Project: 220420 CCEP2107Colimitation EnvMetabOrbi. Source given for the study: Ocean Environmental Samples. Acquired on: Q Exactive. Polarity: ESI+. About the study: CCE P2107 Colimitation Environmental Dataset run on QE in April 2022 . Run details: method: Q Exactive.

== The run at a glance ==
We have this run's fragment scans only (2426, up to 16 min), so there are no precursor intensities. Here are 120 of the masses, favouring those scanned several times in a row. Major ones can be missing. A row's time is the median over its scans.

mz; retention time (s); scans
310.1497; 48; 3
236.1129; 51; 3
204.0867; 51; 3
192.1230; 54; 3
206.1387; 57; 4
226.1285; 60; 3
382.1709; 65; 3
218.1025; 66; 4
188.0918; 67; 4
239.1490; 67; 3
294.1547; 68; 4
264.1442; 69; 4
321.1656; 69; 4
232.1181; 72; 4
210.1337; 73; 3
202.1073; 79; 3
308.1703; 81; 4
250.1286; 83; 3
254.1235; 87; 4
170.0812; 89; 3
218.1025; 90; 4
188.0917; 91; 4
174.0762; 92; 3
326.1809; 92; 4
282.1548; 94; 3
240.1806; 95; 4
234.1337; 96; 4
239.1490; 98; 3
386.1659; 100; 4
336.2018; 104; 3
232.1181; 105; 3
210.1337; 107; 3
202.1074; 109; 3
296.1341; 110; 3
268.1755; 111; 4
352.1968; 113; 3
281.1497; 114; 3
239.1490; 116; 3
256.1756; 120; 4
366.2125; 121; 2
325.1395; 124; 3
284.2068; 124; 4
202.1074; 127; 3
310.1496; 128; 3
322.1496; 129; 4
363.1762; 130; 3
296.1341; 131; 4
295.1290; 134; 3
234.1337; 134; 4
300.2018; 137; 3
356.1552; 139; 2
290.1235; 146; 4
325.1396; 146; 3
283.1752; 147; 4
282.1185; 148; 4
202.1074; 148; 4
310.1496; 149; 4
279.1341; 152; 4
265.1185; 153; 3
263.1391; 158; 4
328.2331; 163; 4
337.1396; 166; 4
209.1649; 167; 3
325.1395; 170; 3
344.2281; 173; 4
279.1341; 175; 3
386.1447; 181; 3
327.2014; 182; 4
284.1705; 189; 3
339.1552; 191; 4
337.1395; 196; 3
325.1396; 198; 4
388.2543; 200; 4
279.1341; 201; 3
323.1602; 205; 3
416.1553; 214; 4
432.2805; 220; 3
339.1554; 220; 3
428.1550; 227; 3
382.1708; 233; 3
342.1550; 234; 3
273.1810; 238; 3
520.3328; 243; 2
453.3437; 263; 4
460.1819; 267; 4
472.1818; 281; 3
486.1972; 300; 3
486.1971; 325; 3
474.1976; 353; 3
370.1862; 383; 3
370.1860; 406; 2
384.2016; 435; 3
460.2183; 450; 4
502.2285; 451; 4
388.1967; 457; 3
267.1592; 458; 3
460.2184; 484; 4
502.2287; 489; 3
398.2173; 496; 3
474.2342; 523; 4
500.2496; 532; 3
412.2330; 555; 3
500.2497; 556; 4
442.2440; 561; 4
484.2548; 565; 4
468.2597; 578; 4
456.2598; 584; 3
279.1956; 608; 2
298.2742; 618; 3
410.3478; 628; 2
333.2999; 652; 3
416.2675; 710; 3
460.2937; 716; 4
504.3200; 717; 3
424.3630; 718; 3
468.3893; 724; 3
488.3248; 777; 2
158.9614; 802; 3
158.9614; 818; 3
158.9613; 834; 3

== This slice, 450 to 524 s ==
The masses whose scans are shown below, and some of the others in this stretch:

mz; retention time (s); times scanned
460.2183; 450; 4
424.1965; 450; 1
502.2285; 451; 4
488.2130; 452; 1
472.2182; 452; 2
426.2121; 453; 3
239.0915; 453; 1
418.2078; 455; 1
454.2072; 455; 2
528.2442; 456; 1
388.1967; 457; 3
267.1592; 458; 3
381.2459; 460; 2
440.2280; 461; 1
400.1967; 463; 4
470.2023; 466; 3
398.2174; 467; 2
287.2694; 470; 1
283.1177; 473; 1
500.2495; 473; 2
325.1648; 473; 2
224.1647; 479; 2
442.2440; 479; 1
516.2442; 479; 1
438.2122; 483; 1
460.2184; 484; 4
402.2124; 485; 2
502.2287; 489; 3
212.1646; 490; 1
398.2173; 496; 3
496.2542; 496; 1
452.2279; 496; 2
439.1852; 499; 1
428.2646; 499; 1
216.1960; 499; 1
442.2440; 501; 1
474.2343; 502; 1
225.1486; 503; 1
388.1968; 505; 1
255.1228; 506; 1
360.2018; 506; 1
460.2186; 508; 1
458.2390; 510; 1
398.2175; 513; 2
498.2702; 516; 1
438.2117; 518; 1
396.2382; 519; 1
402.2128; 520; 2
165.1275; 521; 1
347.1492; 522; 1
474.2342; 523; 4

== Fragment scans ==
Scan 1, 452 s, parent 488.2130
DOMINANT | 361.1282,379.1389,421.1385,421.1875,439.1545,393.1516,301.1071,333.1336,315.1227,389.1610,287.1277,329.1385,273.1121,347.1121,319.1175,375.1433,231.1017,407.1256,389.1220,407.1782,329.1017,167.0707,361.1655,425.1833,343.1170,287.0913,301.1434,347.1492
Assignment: Best ion formula, uncertain: C22H34NO11+.

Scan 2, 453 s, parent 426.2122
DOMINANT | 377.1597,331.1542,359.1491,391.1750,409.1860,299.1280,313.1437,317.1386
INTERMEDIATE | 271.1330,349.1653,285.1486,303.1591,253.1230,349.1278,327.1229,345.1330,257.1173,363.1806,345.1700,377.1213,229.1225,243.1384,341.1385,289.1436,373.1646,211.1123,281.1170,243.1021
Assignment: Likely formula C21H28O8 ([M+NH4]+, ion C21H32NO8+).
Annotated peaks: 409.1860 = C21H29O8+ | 391.1750 = C21H27O7+ | 377.1597 = C20H25O7+ | 373.1646 = C21H25O6+ | 363.1806 = C20H27O6+ | 359.1491 = C20H23O6+ | 349.1653 = C19H25O6+ | 349.1278 = C18H21O7+ | 345.1700 = C20H25O5+ | 345.1330 = C19H21O6+ | 341.1385 = C20H21O5+ | 331.1542 = C19H23O5+ | 327.1229 = C19H19O5+ | 317.1386 = C18H21O5+ | 313.1437 = C19H21O4+ | 303.1591 = C18H23O4+ | 299.1280 = C18H19O4+ | 289.1436 = C17H21O4+ | 285.1486 = C18H21O3+ | 281.1170 = C18H17O3+ | 243.1384 = C16H19O2+ | 229.1225 = C15H17O2+ | 211.1123 = C15H15O+

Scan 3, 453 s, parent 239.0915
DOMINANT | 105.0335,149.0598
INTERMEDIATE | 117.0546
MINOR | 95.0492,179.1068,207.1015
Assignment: The ion is C12H15O5+. Class: Benzene and substituted derivatives.
Annotated peaks: 149.0598 = C9H9O2+ | 117.0546 = C5H9O3+ | 105.0335 = C7H5O+ | 95.0492 = C6H7O+

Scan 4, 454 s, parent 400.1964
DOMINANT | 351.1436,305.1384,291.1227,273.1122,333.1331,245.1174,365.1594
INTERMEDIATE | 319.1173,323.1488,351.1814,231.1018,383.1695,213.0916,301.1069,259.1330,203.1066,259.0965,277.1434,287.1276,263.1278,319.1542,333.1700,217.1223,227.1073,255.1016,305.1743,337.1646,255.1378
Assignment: Likely formula C19H26O8 ([M+NH4]+, ion C19H30NO8+).
Annotated peaks: 383.1695 = C19H27O8+ | 365.1594 = C19H25O7+ | 351.1436 = C18H23O7+ | 337.1646 = C18H25O6+ | 333.1331 = C18H21O6+ | 323.1488 = C17H23O6+ | 319.1542 = C18H23O5+ | 319.1173 = C17H19O6+ | 305.1743 = C18H25O4+ | 305.1384 = C17H21O5+ | 301.1069 = C17H17O5+ | 291.1227 = C16H19O5+ | 287.1276 = C17H19O4+ | 277.1434 = C16H21O4+ | 273.1122 = C16H17O4+ | 263.1278 = C15H19O4+ | 259.1330 = C16H19O3+ | 255.1378 = C17H19O2+ | 255.1016 = C16H15O3+ | 217.1223 = C14H17O2+ | 213.0916 = C14H13O2+ | 203.1066 = C13H15O2+

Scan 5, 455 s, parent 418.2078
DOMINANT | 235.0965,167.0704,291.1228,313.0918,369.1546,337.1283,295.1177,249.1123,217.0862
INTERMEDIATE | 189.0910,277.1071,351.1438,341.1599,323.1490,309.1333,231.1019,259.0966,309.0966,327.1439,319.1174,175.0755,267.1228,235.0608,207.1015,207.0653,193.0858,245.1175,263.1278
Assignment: Likely metal adduct ion.

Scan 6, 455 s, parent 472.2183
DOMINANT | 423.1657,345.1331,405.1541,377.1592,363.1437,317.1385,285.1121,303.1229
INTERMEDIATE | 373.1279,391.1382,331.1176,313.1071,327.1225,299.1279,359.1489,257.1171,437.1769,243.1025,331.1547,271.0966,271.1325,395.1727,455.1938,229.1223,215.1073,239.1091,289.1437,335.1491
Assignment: Likely formula C22H30O10 ([M+NH4]+, ion C22H34NO10+).
Annotated peaks: 423.1657 = C21H27O9+ | 405.1541 = C21H25O8+ | 391.1382 = C20H23O8+ | 377.1592 = C20H25O7+ | 373.1279 = C20H21O7+ | 363.1437 = C19H23O7+ | 359.1489 = C20H23O6+ | 345.1331 = C19H21O6+ | 335.1491 = C18H23O6+ | 331.1547 = C19H23O5+ | 327.1225 = C19H19O5+ | 289.1437 = C17H21O4+ | 257.1171 = C16H17O3+ | 243.1025 = C15H15O3+ | 229.1223 = C15H17O2+ | 215.1073 = C14H15O2+

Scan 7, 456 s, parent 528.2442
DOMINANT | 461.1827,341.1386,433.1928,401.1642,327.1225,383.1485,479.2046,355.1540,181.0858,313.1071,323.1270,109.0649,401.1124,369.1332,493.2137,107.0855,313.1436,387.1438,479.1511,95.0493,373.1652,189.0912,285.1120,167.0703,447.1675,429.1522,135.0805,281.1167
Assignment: Best ion formula, uncertain: C25H38NO11+.

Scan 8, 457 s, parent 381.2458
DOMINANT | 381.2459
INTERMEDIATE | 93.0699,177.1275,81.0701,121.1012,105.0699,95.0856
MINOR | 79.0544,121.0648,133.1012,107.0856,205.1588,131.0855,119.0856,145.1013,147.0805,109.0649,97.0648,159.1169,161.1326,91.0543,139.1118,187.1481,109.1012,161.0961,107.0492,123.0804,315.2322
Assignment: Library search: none. Candidate ion formulas, none certain: C22H37O3S+, score 0.56. If C22H37O3S+: fragments: 315.2322 C21H31O2+, 205.1588 C14H21O+, 187.1481 C14H19+, 177.1275 C12H17O+, 161.1326 C12H17+, 161.0961 C11H13O+, 159.1169 C12H15+, 147.0805 C10H11O+, 145.1013 C11H13+, 139.1118 C9H15O+, 133.1012 C10H13+, 131.0855 C10H11+, 123.0804 C8H11O+, 121.1012 C9H13+, 121.0648 C8H9O+, 119.0856 C9H11+, 109.1012 C8H13+, 109.0649 C7H9O+, 107.0856 C8H11+, 107.0492 C7H7O+, 105.0699 C8H9+, 97.0648 C6H9O+, 95.0856 C7H11+, 93.0699 C7H9+, 91.0543 C7H7+, 81.0701 C6H9+, 79.0544 C6H7+.

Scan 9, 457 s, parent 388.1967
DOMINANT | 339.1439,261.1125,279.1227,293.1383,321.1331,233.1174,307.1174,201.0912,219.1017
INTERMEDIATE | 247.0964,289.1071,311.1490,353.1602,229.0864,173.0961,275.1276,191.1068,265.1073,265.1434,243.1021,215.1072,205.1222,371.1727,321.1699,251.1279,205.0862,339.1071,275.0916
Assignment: Likely formula C18H26O8 ([M+NH4]+, ion C18H30NO8+).
Annotated peaks: 353.1602 = C18H25O7+ | 339.1439 = C17H23O7+ | 321.1331 = C17H21O6+ | 311.1490 = C16H23O6+ | 307.1174 = C16H19O6+ | 293.1383 = C16H21O5+ | 289.1071 = C16H17O5+ | 279.1227 = C15H19O5+ | 275.1276 = C16H19O4+ | 275.0916 = C15H15O5+ | 265.1434 = C15H21O4+ | 261.1125 = C15H17O4+ | 251.1279 = C14H19O4+ | 243.1021 = C15H15O3+ | 205.1222 = C13H17O2+ | 205.0862 = C12H13O3+ | 201.0912 = C13H13O2+ | 191.1068 = C12H15O2+ | 173.0961 = C12H13O+

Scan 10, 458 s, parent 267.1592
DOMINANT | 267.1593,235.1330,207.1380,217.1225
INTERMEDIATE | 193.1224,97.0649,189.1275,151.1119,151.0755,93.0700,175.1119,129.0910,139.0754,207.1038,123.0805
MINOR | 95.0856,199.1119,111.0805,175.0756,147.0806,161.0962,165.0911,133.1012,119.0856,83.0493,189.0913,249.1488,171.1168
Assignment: The ion is C15H23O4+.
Annotated peaks: 267.1593 = C15H23O4+ precursor | 249.1488 = C15H21O3+ | 235.1330 = C14H19O3+ | 217.1225 = C14H17O2+ | 207.1380 = C13H19O2+ | 199.1119 = C14H15O+ | 193.1224 = C12H17O2+ | 189.1275 = C13H17O+ | 189.0913 = C12H13O2+ | 175.1119 = C12H15O+ | 171.1168 = C13H15+ | 165.0911 = C10H13O2+ | 161.0962 = C11H13O+ | 151.1119 = C10H15O+ | 151.0755 = C9H11O2+ | 147.0806 = C10H11O+ | 139.0754 = C8H11O2+ | 133.1012 = C10H13+ | 129.0910 = C7H13O2+ | 123.0805 = C8H11O+ | 119.0856 = C9H11+ | 111.0805 = C7H11O+ | 97.0649 = C6H9O+ | 95.0856 = C7H11+ | 93.0700 = C7H9+ | 83.0493 = C5H7O+

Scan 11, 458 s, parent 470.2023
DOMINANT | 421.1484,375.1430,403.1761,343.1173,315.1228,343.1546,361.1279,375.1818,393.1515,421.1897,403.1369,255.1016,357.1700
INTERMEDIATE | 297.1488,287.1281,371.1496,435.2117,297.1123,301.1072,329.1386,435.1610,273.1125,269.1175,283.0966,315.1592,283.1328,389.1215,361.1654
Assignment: Likely formula C22H28O10 ([M+NH4]+, ion C22H32NO10+).
Annotated peaks: 421.1484 = C21H25O9+ | 371.1496 = C21H23O6+ | 361.1654 = C20H25O6+ | 361.1279 = C19H21O7+ | 357.1700 = C21H25O5+ | 343.1546 = C20H23O5+ | 343.1173 = C19H19O6+ | 329.1386 = C19H21O5+ | 315.1592 = C19H23O4+ | 297.1488 = C19H21O3+ | 287.1281 = C17H19O4+ | 273.1125 = C16H17O4+ | 255.1016 = C16H15O3+

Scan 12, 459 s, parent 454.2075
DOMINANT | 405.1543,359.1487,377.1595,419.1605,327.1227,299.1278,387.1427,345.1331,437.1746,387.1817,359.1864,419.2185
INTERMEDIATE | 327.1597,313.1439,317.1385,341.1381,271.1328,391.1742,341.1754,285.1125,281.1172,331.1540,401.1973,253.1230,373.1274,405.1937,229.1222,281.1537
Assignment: Likely formula C22H28O9 ([M+NH4]+, ion C22H32NO9+).
Annotated peaks: 405.1543 = C21H25O8+ | 377.1595 = C20H25O7+ | 373.1274 = C20H21O7+ | 359.1864 = C21H27O5+ | 359.1487 = C20H23O6+ | 345.1331 = C19H21O6+ | 341.1754 = C21H25O4+ | 341.1381 = C20H21O5+ | 331.1540 = C19H23O5+ | 327.1597 = C20H23O4+ | 327.1227 = C19H19O5+ | 317.1385 = C18H21O5+ | 313.1439 = C19H21O4+ | 281.1537 = C19H21O2+ | 271.1328 = C17H19O3+ | 229.1222 = C15H17O2+

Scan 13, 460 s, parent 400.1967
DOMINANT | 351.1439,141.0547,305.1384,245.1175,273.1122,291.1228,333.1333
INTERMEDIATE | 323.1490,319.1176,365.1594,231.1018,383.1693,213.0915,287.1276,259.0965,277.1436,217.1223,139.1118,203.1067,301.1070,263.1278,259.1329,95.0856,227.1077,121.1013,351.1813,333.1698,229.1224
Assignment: Likely formula C19H26O8 ([M+NH4]+, ion C19H30NO8+).
Annotated peaks: 383.1693 = C19H27O8+ | 365.1594 = C19H25O7+ | 351.1439 = C18H23O7+ | 333.1333 = C18H21O6+ | 323.1490 = C17H23O6+ | 319.1176 = C17H19O6+ | 305.1384 = C17H21O5+ | 301.1070 = C17H17O5+ | 291.1228 = C16H19O5+ | 287.1276 = C17H19O4+ | 277.1436 = C16H21O4+ | 273.1122 = C16H17O4+ | 263.1278 = C15H19O4+ | 259.1329 = C16H19O3+ | 217.1223 = C14H17O2+ | 213.0915 = C14H13O2+ | 203.1067 = C13H15O2+ | 141.0547 = C7H9O3+ | 139.1118 = C9H15O+ | 121.1013 = C9H13+ | 95.0856 = C7H11+

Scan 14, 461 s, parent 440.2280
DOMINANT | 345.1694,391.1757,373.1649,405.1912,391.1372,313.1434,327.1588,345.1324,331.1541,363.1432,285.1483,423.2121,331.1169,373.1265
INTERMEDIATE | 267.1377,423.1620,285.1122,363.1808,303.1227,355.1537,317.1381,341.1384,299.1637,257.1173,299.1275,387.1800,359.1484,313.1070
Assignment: Likely formula C22H30O8 ([M+NH4]+, ion C22H34NO8+).
Annotated peaks: 405.1912 = C22H29O7+ | 391.1757 = C21H27O7+ | 387.1800 = C22H27O6+ | 373.1649 = C21H25O6+ | 363.1808 = C20H27O6+ | 363.1432 = C19H23O7+ | 359.1484 = C20H23O6+ | 355.1537 = C21H23O5+ | 345.1694 = C20H25O5+ | 341.1384 = C20H21O5+ | 331.1541 = C19H23O5+ | 327.1588 = C20H23O4+ | 313.1434 = C19H21O4+ | 299.1637 = C19H23O3+

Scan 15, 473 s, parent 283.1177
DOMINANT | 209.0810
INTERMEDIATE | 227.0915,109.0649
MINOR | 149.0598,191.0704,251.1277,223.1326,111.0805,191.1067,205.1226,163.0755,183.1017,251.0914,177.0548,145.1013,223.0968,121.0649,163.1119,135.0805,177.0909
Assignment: Likely formula C14H18O6 ([M+H]+, ion C14H19O6+).
Annotated peaks: 251.0914 = C13H15O5+ | 227.0915 = C11H15O5+ | 209.0810 = C11H13O4+ | 205.1226 = C13H17O2+ | 191.1067 = C12H15O2+ | 191.0704 = C11H11O3+ | 183.1017 = C10H15O3+ | 177.0548 = C10H9O3+ | 163.0755 = C10H11O2+ | 149.0598 = C9H9O2+ | 145.1013 = C11H13+ | 111.0805 = C7H11O+ | 109.0649 = C7H9O+

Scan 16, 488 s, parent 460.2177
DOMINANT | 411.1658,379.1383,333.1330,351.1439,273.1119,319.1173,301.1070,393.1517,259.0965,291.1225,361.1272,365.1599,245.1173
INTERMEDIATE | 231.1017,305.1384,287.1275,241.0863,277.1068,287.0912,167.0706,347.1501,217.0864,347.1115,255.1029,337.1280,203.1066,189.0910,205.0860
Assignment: Likely formula C21H30O10 ([M+NH4]+, ion C21H34NO10+).
Annotated peaks: 411.1658 = C20H27O9+ | 379.1383 = C19H23O8+ | 365.1599 = C19H25O7+ | 351.1439 = C18H23O7+ | 347.1501 = C19H23O6+ | 333.1330 = C18H21O6+ | 245.1173 = C15H17O3+ | 241.0863 = C15H13O3+ | 231.1017 = C14H15O3+ | 217.0864 = C13H13O3+ | 205.0860 = C12H13O3+ | 203.1066 = C13H15O2+ | 189.0910 = C12H13O2+ | 167.0706 = C9H11O3+

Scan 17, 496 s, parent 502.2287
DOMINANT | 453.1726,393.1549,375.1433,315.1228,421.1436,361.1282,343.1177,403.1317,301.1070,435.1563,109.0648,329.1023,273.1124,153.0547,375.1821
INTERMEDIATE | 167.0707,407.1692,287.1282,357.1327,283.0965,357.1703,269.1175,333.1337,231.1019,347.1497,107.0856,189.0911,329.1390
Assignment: Probably not a sample metabolite as such: calcium adduct ion, CaC18H39N4O8Na+.

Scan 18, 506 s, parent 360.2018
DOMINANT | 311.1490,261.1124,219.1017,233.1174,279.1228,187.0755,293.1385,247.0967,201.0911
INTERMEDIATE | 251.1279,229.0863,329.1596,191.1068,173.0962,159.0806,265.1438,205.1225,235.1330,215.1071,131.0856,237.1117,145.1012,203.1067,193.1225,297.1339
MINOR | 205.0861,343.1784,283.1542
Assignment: Likely formula C17H26O7 ([M+NH4]+, ion C17H30NO7+).
Annotated peaks: 329.1596 = C16H25O7+ | 311.1490 = C16H23O6+ | 297.1339 = C15H21O6+ | 293.1385 = C16H21O5+ | 283.1542 = C15H23O5+ | 279.1228 = C15H19O5+ | 265.1438 = C15H21O4+ | 261.1124 = C15H17O4+ | 251.1279 = C14H19O4+ | 247.0967 = C14H15O4+ | 235.1330 = C14H19O3+ | 233.1174 = C14H17O3+ | 229.0863 = C14H13O3+ | 215.1071 = C14H15O2+ | 193.1225 = C12H17O2+ | 191.1068 = C12H15O2+ | 187.0755 = C12H11O2+ | 173.0962 = C12H13O+ | 159.0806 = C11H11O+ | 145.1012 = C11H13+ | 131.0856 = C10H11+

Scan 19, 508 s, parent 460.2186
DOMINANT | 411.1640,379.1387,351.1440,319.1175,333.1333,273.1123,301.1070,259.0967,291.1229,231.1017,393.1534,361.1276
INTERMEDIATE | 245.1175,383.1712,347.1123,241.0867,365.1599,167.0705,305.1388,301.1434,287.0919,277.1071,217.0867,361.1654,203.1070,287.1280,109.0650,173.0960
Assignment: Likely formula C21H30O10 ([M+NH4]+, ion C21H34NO10+).
Annotated peaks: 383.1712 = C19H27O8+ | 379.1387 = C19H23O8+ | 365.1599 = C19H25O7+ | 361.1654 = C20H25O6+ | 361.1276 = C19H21O7+ | 351.1440 = C18H23O7+ | 347.1123 = C18H19O7+ | 333.1333 = C18H21O6+ | 301.1434 = C18H21O4+ | 245.1175 = C15H17O3+ | 241.0867 = C15H13O3+ | 231.1017 = C14H15O3+ | 217.0867 = C13H13O3+ | 203.1070 = C13H15O2+ | 173.0960 = C12H13O+ | 167.0705 = C9H11O3+ | 109.0650 = C7H9O+

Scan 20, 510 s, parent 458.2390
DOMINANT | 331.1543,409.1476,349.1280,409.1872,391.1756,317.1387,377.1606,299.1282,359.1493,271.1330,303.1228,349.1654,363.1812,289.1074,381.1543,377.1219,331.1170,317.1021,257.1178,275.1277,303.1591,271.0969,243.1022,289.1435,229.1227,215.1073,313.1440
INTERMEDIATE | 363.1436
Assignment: Likely formula C22H32O9 ([M+NH4]+, ion C22H36NO9+).
Annotated peaks: 409.1872 = C21H29O8+ | 391.1756 = C21H27O7+ | 381.1543 = C19H25O8+ | 377.1606 = C20H25O7+ | 363.1812 = C20H27O6+ | 363.1436 = C19H23O7+ | 359.1493 = C20H23O6+ | 349.1654 = C19H25O6+ | 331.1543 = C19H23O5+ | 313.1440 = C19H21O4+ | 243.1022 = C15H15O3+ | 229.1227 = C15H17O2+ | 215.1073 = C14H15O2+

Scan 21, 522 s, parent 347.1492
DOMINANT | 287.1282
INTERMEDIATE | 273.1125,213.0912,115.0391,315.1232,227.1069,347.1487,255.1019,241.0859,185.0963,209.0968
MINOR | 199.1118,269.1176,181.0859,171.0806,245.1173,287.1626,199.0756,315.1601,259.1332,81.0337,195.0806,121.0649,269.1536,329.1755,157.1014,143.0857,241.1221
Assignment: Best ion formula, uncertain: C19H23O6+.
Annotated peaks: 347.1487 = C19H23O6+ precursor | 315.1232 = C18H19O5+ | 287.1282 = C17H19O4+ | 273.1125 = C16H17O4+ | 269.1536 = C18H21O2+ | 269.1176 = C17H17O3+ | 259.1332 = C16H19O3+ | 255.1019 = C16H15O3+ | 245.1173 = C15H17O3+ | 241.1221 = C16H17O2+ | 241.0859 = C15H13O3+ | 227.1069 = C15H15O2+ | 213.0912 = C14H13O2+ | 209.0968 = C15H13O+ | 199.1118 = C14H15O+ | 199.0756 = C13H11O2+ | 195.0806 = C14H11O+ | 185.0963 = C13H13O+ | 181.0859 = C10H13O3+ | 171.0806 = C12H11O+ | 157.1014 = C12H13+ | 143.0857 = C11H11+ | 121.0649 = C8H9O+ | 115.0391 = C5H7O3+ | 81.0337 = C5H5O+

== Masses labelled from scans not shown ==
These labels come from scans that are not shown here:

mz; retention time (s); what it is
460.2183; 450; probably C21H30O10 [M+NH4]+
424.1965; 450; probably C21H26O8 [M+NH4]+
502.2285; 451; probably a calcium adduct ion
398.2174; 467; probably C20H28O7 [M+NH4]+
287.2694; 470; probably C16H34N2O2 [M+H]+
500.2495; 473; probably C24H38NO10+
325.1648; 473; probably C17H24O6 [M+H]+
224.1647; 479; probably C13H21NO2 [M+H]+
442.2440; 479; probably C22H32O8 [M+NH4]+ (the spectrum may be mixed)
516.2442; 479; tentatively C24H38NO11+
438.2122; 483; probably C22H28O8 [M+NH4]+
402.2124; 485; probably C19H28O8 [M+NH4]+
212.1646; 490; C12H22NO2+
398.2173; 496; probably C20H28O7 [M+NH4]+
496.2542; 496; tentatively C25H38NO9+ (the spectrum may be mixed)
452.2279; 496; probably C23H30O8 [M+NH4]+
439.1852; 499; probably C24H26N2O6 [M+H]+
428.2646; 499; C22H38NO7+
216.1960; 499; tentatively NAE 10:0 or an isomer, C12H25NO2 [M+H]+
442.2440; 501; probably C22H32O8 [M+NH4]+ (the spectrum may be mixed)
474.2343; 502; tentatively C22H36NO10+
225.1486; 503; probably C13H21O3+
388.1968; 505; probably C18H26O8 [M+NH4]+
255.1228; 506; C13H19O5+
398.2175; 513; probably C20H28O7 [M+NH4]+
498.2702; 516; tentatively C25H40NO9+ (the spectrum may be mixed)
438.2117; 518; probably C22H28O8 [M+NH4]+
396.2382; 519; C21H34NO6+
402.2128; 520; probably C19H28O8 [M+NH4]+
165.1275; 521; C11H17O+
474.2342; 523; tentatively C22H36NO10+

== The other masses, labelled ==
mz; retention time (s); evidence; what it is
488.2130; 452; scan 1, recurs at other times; tentatively C22H34NO11+ (perhaps background, or a peak's tail)
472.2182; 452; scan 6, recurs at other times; probably C22H30O10 [M+NH4]+ (perhaps background, or a peak's tail)
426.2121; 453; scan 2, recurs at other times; probably C21H28O8 [M+NH4]+ (perhaps background, or a peak's tail)
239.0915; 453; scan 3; C12H15O5+
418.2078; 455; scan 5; probably a metal adduct ion
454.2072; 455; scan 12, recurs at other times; probably C22H28O9 [M+NH4]+ (perhaps background, or a peak's tail)
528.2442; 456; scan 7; tentatively C25H38NO11+
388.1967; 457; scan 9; probably C18H26O8 [M+NH4]+
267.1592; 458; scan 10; C15H23O4+
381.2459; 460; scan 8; not assigned
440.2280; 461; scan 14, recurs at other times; probably C22H30O8 [M+NH4]+ (perhaps background, or a peak's tail)
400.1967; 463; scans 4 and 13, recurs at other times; probably C19H26O8 [M+NH4]+ (perhaps background, or a peak's tail)
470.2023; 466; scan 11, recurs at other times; probably C22H28O10 [M+NH4]+ (perhaps background, or a peak's tail)
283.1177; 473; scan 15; probably C14H18O6 [M+H]+
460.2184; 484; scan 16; probably C21H30O10 [M+NH4]+
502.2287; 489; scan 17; probably a calcium adduct ion
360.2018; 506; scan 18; probably C17H26O7 [M+NH4]+
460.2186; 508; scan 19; probably C21H30O10 [M+NH4]+
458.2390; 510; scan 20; probably C22H32O9 [M+NH4]+
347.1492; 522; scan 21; tentatively C19H23O6+